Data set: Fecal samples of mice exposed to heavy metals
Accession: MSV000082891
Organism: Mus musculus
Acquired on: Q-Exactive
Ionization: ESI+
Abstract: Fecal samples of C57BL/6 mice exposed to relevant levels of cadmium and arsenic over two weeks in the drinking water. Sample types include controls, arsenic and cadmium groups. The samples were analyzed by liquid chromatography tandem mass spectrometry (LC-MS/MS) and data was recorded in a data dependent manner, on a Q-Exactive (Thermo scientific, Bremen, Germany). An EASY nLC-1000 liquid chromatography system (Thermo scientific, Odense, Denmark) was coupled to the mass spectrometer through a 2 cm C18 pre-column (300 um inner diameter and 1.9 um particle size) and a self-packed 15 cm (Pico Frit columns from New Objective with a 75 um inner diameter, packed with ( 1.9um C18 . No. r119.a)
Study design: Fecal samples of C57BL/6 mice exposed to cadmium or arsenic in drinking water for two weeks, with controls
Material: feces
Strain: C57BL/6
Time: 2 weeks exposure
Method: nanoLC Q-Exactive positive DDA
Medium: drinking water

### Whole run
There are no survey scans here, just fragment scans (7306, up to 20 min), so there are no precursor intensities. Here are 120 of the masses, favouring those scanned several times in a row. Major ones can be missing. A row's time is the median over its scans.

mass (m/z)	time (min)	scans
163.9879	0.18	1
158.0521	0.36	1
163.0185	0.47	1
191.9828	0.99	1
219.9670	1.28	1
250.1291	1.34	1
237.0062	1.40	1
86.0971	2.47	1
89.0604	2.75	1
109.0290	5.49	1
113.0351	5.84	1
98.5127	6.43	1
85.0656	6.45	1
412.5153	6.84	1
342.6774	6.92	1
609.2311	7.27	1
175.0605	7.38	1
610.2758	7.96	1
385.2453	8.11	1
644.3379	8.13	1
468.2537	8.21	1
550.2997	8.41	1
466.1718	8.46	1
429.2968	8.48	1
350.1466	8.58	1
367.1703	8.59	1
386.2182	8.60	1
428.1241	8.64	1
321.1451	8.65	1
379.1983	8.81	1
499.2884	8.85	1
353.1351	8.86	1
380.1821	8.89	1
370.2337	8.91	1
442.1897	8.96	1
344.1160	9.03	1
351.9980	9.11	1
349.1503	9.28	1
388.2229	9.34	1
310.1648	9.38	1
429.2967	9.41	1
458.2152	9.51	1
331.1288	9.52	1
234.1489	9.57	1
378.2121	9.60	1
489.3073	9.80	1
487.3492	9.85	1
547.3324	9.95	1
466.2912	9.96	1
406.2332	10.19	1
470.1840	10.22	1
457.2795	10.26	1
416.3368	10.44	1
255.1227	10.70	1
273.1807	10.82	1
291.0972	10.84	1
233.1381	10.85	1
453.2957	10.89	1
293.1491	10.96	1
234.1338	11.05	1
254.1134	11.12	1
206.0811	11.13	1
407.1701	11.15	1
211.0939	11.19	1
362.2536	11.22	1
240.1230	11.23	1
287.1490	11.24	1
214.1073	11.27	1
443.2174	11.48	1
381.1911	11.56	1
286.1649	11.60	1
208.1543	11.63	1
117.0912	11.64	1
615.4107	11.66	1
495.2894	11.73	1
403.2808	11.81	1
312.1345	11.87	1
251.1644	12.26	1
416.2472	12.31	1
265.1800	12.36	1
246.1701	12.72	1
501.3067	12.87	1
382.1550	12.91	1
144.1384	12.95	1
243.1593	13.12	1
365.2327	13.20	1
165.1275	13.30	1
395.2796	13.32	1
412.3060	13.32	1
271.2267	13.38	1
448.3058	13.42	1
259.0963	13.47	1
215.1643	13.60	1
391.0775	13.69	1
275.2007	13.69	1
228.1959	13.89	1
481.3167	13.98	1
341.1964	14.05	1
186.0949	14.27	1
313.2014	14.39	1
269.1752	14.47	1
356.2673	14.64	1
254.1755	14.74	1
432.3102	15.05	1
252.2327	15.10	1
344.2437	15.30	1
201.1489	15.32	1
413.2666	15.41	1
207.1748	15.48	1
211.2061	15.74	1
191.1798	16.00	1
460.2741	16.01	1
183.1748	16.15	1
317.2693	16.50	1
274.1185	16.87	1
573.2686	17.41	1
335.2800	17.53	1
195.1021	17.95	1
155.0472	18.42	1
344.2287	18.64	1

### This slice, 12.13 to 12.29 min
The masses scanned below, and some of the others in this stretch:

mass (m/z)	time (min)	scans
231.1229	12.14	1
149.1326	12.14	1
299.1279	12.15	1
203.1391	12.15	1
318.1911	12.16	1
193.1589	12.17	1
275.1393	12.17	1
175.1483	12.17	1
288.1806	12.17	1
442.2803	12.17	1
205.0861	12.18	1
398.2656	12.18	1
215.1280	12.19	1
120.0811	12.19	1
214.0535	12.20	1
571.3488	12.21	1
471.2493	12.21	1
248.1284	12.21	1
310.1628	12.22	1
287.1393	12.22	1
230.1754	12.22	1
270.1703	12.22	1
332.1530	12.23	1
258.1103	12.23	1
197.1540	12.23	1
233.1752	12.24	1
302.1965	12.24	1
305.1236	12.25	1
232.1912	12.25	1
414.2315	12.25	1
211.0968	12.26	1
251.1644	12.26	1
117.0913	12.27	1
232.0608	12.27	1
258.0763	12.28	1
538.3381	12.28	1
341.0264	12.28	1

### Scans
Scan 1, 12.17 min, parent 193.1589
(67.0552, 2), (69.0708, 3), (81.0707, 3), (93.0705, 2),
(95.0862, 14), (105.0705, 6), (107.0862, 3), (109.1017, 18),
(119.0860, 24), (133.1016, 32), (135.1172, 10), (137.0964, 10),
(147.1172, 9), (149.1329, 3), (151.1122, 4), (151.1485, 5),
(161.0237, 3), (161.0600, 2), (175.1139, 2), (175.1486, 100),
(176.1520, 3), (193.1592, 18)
Composition C13H21O+; not identified further.

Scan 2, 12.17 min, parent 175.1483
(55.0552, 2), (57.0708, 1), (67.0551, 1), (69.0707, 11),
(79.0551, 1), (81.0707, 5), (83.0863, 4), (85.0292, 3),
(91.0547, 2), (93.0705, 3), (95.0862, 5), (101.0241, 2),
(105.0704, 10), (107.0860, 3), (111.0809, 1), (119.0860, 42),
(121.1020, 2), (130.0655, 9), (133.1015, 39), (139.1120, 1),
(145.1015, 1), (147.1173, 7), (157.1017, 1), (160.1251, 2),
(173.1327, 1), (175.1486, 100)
Assigned product ions: 147.1173 C11H15+, 133.1015 C10H13+, 119.0860 C9H11+, 105.0704 C8H9+, 95.0862 C7H11+, 69.0707 C5H9+. Composition C13H19+; not identified further.
Ranked candidates for C13H20O [M+H-H2O]+:
2,5,5-trimethyl-1,3,6,7-tetrahydronaphthalen-2-ol, CC1(O)CC=C2C(=CCCC2(C)C)C1 0.12
CC1=CC2=CC(O)CC(C)(C)C2CC1 (in silico) 0.03
none of these 0.85

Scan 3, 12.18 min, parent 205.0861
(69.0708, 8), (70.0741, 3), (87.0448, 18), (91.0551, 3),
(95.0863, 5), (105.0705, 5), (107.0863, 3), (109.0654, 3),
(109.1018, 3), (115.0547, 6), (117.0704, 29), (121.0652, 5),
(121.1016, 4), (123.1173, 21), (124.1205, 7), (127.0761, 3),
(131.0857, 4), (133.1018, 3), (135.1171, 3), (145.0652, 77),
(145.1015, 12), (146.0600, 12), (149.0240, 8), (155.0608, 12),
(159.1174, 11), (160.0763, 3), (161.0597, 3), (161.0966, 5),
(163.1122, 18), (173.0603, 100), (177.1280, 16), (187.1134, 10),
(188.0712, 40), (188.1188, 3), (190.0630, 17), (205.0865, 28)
Precursor loses CH4O to 173.0603, C2H4O2 to 145.0652. Fragment formulas: 173.0603 C11H9O2+, 145.0652 C10H9O+. Likely formula C12H12O3 ([M+H]+, ion C12H13O3+).
Ranked candidates for C12H12O3 [M+H]+:
methyl 1-oxo-3,4-dihydro-2H-naphthalene-2-carboxylate, COC(=O)C1CCc2ccccc2C1=O 0.10
none of these 0.90

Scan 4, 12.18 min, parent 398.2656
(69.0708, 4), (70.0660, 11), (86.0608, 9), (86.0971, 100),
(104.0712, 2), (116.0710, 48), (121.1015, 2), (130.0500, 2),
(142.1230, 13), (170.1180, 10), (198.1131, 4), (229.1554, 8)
Fragments: 142.1230 C8H16NO+, 116.0710 C5H10NO2+, 86.0971 C5H12N+, 70.0660 C4H8N+. Likely formula C20H35N3O5 ([M+H]+, ion C20H36N3O5+).
Ranked candidates for C20H35N3O5 [M+H]+:
CCC(=O)NC(C(=O)NC(C(=O)N1CCCC1C(=O)O)C(C)CC)C(C)CC (in silico) 0.19
none of these 0.81

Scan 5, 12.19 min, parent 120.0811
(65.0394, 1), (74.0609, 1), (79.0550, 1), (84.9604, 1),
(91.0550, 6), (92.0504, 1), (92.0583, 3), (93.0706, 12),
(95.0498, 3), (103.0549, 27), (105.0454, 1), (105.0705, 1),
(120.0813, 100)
Assigned ions: 103.0549 C8H7+, 93.0706 C7H9+, 91.0550 C7H7+. Composition C8H10N+; not identified further.

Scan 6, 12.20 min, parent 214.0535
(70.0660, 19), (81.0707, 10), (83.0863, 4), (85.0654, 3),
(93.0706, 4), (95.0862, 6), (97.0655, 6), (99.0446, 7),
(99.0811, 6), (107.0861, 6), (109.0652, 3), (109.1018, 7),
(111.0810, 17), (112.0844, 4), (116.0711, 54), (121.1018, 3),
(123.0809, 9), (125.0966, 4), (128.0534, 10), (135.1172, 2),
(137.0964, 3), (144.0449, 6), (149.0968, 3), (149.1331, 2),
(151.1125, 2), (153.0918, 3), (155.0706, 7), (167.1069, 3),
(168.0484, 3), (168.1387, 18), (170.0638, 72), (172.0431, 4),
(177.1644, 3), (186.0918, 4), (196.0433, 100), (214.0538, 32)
Likely formula C9H11NO3S ([M+H]+, ion C9H12NO3S+).

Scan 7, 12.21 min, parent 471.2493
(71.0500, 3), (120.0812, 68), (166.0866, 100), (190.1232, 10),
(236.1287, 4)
Composition C26H35N2O6+; not identified further.

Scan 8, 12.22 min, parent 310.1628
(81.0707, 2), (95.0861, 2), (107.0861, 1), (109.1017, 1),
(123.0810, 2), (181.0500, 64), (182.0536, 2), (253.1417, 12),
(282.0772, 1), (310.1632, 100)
Composition C14H25NNaO5+; not identified further. This ion alone may not settle the call.

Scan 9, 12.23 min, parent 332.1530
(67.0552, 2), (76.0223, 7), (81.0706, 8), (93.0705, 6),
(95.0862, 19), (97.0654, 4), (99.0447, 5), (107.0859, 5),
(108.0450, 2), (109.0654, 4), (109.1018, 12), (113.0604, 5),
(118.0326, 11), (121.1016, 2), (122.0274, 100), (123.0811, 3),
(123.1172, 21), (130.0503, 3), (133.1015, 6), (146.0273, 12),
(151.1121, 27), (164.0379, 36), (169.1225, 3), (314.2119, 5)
Assigned ions: 164.0379 C5H10NO3S+, 151.1121 C10H15O+, 122.0274 C3H8NO2S+. Likely formula C15H25NO5S ([M+H]+, ion C15H26NO5S+).

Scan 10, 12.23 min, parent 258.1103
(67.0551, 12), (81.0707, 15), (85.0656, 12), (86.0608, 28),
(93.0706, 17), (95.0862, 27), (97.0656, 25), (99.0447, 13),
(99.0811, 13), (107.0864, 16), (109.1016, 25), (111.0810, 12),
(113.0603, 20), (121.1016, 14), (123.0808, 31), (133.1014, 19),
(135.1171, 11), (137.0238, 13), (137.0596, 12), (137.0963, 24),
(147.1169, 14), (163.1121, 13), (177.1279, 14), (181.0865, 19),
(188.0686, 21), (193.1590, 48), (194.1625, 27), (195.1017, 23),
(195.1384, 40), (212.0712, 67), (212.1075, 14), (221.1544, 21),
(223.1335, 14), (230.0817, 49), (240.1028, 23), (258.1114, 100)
Small ions: 133.1014 C10H13+, 109.1016 C8H13+, 97.0656 C6H9O+, 95.0862 C7H11+, 86.0608 C4H8NO+. Formula: undetermined. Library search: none.

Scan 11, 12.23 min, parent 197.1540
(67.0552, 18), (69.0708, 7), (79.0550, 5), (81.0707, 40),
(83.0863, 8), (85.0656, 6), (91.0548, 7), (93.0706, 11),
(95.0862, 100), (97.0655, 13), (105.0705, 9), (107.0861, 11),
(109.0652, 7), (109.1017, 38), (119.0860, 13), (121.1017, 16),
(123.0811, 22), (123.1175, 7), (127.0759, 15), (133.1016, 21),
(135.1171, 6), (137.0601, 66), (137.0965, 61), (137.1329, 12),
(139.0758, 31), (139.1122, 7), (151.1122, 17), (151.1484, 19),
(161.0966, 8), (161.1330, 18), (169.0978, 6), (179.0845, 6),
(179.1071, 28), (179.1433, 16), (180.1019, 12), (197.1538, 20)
Peaks explained: 139.0758 C8H11O2+, 137.0965 C9H13O+, 123.0811 C8H11O+, 109.1017 C8H13+, 95.0862 C7H11+, 81.0707 C6H9+. Composition C12H21O2+; not identified further.

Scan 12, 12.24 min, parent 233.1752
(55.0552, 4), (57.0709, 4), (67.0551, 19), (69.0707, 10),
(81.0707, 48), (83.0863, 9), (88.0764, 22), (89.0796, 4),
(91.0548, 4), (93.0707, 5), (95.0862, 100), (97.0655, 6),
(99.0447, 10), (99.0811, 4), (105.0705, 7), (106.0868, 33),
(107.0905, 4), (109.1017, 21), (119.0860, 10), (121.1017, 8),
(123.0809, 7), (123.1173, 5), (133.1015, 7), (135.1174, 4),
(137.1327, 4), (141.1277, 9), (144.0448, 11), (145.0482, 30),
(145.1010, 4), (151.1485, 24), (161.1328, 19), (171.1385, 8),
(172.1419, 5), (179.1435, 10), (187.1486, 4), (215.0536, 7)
Likely formula C12H24O4 ([M+H]+, ion C12H25O4+).

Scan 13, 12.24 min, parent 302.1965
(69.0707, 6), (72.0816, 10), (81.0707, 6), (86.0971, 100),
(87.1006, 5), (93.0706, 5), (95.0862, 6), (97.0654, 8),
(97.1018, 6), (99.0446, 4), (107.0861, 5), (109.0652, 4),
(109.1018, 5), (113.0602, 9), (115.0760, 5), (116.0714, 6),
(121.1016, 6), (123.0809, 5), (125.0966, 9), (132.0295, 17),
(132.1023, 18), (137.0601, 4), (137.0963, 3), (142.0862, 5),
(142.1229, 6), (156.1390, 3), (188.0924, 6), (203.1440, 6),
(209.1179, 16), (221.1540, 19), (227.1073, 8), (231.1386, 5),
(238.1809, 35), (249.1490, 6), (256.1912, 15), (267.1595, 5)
Peaks explained: 238.1809 C14H24NO2+, 221.1540 C14H21O2+, 86.0971 C5H12N+. Likely formula C15H27NO5 ([M+H]+, ion C15H28NO5+).

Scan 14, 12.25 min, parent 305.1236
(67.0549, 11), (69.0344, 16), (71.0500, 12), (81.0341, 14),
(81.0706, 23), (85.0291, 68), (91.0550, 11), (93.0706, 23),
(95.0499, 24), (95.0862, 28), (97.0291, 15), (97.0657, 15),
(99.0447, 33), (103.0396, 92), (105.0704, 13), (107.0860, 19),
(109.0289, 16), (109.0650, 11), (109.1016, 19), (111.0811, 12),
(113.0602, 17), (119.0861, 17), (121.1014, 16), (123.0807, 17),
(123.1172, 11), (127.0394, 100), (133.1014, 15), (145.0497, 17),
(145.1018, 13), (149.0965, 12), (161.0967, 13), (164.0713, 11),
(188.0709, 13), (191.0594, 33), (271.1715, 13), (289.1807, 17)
Small ions: 103.0396 C4H7O3+, 99.0447 C5H7O2+, 95.0862 C7H11+, 95.0499 C6H7O+, 85.0291 C4H5O2+. Tentative formulas, best first: C13H21O8+ 0.89. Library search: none.

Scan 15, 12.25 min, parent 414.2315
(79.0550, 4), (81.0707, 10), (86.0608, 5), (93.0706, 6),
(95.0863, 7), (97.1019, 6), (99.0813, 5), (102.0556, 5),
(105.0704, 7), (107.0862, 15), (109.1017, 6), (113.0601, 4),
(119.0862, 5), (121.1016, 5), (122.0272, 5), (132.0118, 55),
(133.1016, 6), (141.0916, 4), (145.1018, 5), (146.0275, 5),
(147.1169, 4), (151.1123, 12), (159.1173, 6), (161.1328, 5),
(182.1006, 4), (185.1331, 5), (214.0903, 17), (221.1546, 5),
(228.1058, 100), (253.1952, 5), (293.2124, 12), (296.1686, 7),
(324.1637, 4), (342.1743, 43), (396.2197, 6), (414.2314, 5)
Composition C21H36NO5S+; not identified further.

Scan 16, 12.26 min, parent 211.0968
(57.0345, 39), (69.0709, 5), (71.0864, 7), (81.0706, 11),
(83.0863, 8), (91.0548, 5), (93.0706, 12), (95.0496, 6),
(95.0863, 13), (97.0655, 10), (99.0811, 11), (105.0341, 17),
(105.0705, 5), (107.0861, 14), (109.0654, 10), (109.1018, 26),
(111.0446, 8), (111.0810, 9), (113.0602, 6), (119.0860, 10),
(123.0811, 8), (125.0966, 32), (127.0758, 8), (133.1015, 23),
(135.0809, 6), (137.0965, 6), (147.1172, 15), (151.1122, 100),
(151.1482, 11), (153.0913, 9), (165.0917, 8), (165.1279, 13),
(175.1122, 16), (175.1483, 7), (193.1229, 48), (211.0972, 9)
Composition C11H15O4+; not identified further.

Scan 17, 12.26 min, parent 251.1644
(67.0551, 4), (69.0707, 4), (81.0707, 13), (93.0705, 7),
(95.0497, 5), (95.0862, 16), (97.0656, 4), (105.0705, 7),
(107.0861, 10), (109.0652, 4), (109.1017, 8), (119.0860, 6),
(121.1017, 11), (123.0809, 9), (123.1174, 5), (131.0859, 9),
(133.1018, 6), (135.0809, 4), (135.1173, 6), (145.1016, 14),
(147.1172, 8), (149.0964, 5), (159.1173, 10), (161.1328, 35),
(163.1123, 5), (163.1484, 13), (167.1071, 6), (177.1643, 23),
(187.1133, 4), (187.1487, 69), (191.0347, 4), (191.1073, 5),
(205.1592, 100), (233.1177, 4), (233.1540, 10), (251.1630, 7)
Peaks explained: 205.1592 C14H21O+, 187.1487 C14H19+, 161.1328 C12H17+. Likely formula C15H22O3 ([M+H]+, ion C15H23O3+).

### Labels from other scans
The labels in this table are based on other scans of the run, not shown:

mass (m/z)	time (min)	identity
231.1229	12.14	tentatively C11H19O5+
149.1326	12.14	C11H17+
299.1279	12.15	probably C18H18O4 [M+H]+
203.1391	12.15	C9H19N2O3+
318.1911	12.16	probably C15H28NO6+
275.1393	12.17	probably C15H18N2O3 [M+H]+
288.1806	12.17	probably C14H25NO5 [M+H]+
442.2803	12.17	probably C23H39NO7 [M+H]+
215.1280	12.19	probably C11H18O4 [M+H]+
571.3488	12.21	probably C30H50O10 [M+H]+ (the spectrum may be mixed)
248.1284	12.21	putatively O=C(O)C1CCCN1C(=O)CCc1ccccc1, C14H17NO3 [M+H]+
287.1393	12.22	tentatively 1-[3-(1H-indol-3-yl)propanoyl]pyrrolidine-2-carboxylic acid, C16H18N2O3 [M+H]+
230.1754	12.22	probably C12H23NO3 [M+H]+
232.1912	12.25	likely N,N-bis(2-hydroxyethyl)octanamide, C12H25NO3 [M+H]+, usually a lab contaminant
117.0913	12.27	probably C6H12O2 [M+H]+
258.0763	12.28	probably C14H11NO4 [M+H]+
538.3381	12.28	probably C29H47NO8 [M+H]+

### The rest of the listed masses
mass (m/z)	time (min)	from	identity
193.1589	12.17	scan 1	C13H21O+
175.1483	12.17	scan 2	C13H19+
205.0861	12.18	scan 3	probably C12H12O3 [M+H]+
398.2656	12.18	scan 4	probably C20H35N3O5 [M+H]+
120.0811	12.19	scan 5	C8H10N+
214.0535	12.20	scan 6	probably C9H11NO3S [M+H]+
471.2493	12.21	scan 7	C26H35N2O6+
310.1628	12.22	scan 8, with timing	probably [M+Na]+ of the molecule that gives 288.1806 (C14H25NO5)
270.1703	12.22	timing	probably [M+H-H2O]+ of the molecule that gives 288.1806 (C14H25NO5)
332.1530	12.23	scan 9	probably C15H25NO5S [M+H]+
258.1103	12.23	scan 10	unknown
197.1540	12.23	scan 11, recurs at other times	C12H21O2+ (perhaps background, or a peak's tail)
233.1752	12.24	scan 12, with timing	probably [2M+H]+ of the molecule that gives 117.0913 (C6H12O2)
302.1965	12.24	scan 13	probably C15H27NO5 [M+H]+
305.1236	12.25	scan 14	unknown
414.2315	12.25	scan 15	C21H36NO5S+
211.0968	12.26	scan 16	C11H15O4+
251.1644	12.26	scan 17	probably C15H22O3 [M+H]+
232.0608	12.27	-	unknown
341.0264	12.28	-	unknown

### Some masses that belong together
- At 12.17 min, 3 masses probably come from one molecule, C14H25NO5: 288.1806 [M+H]+, 310.1628 [M+Na]+ and 270.1703 [M+H-H2O]+.
- At 12.27 min, 2 masses probably come from one molecule, C6H12O2: 117.0913 [M+H]+ and 233.1752 [2M+H]+.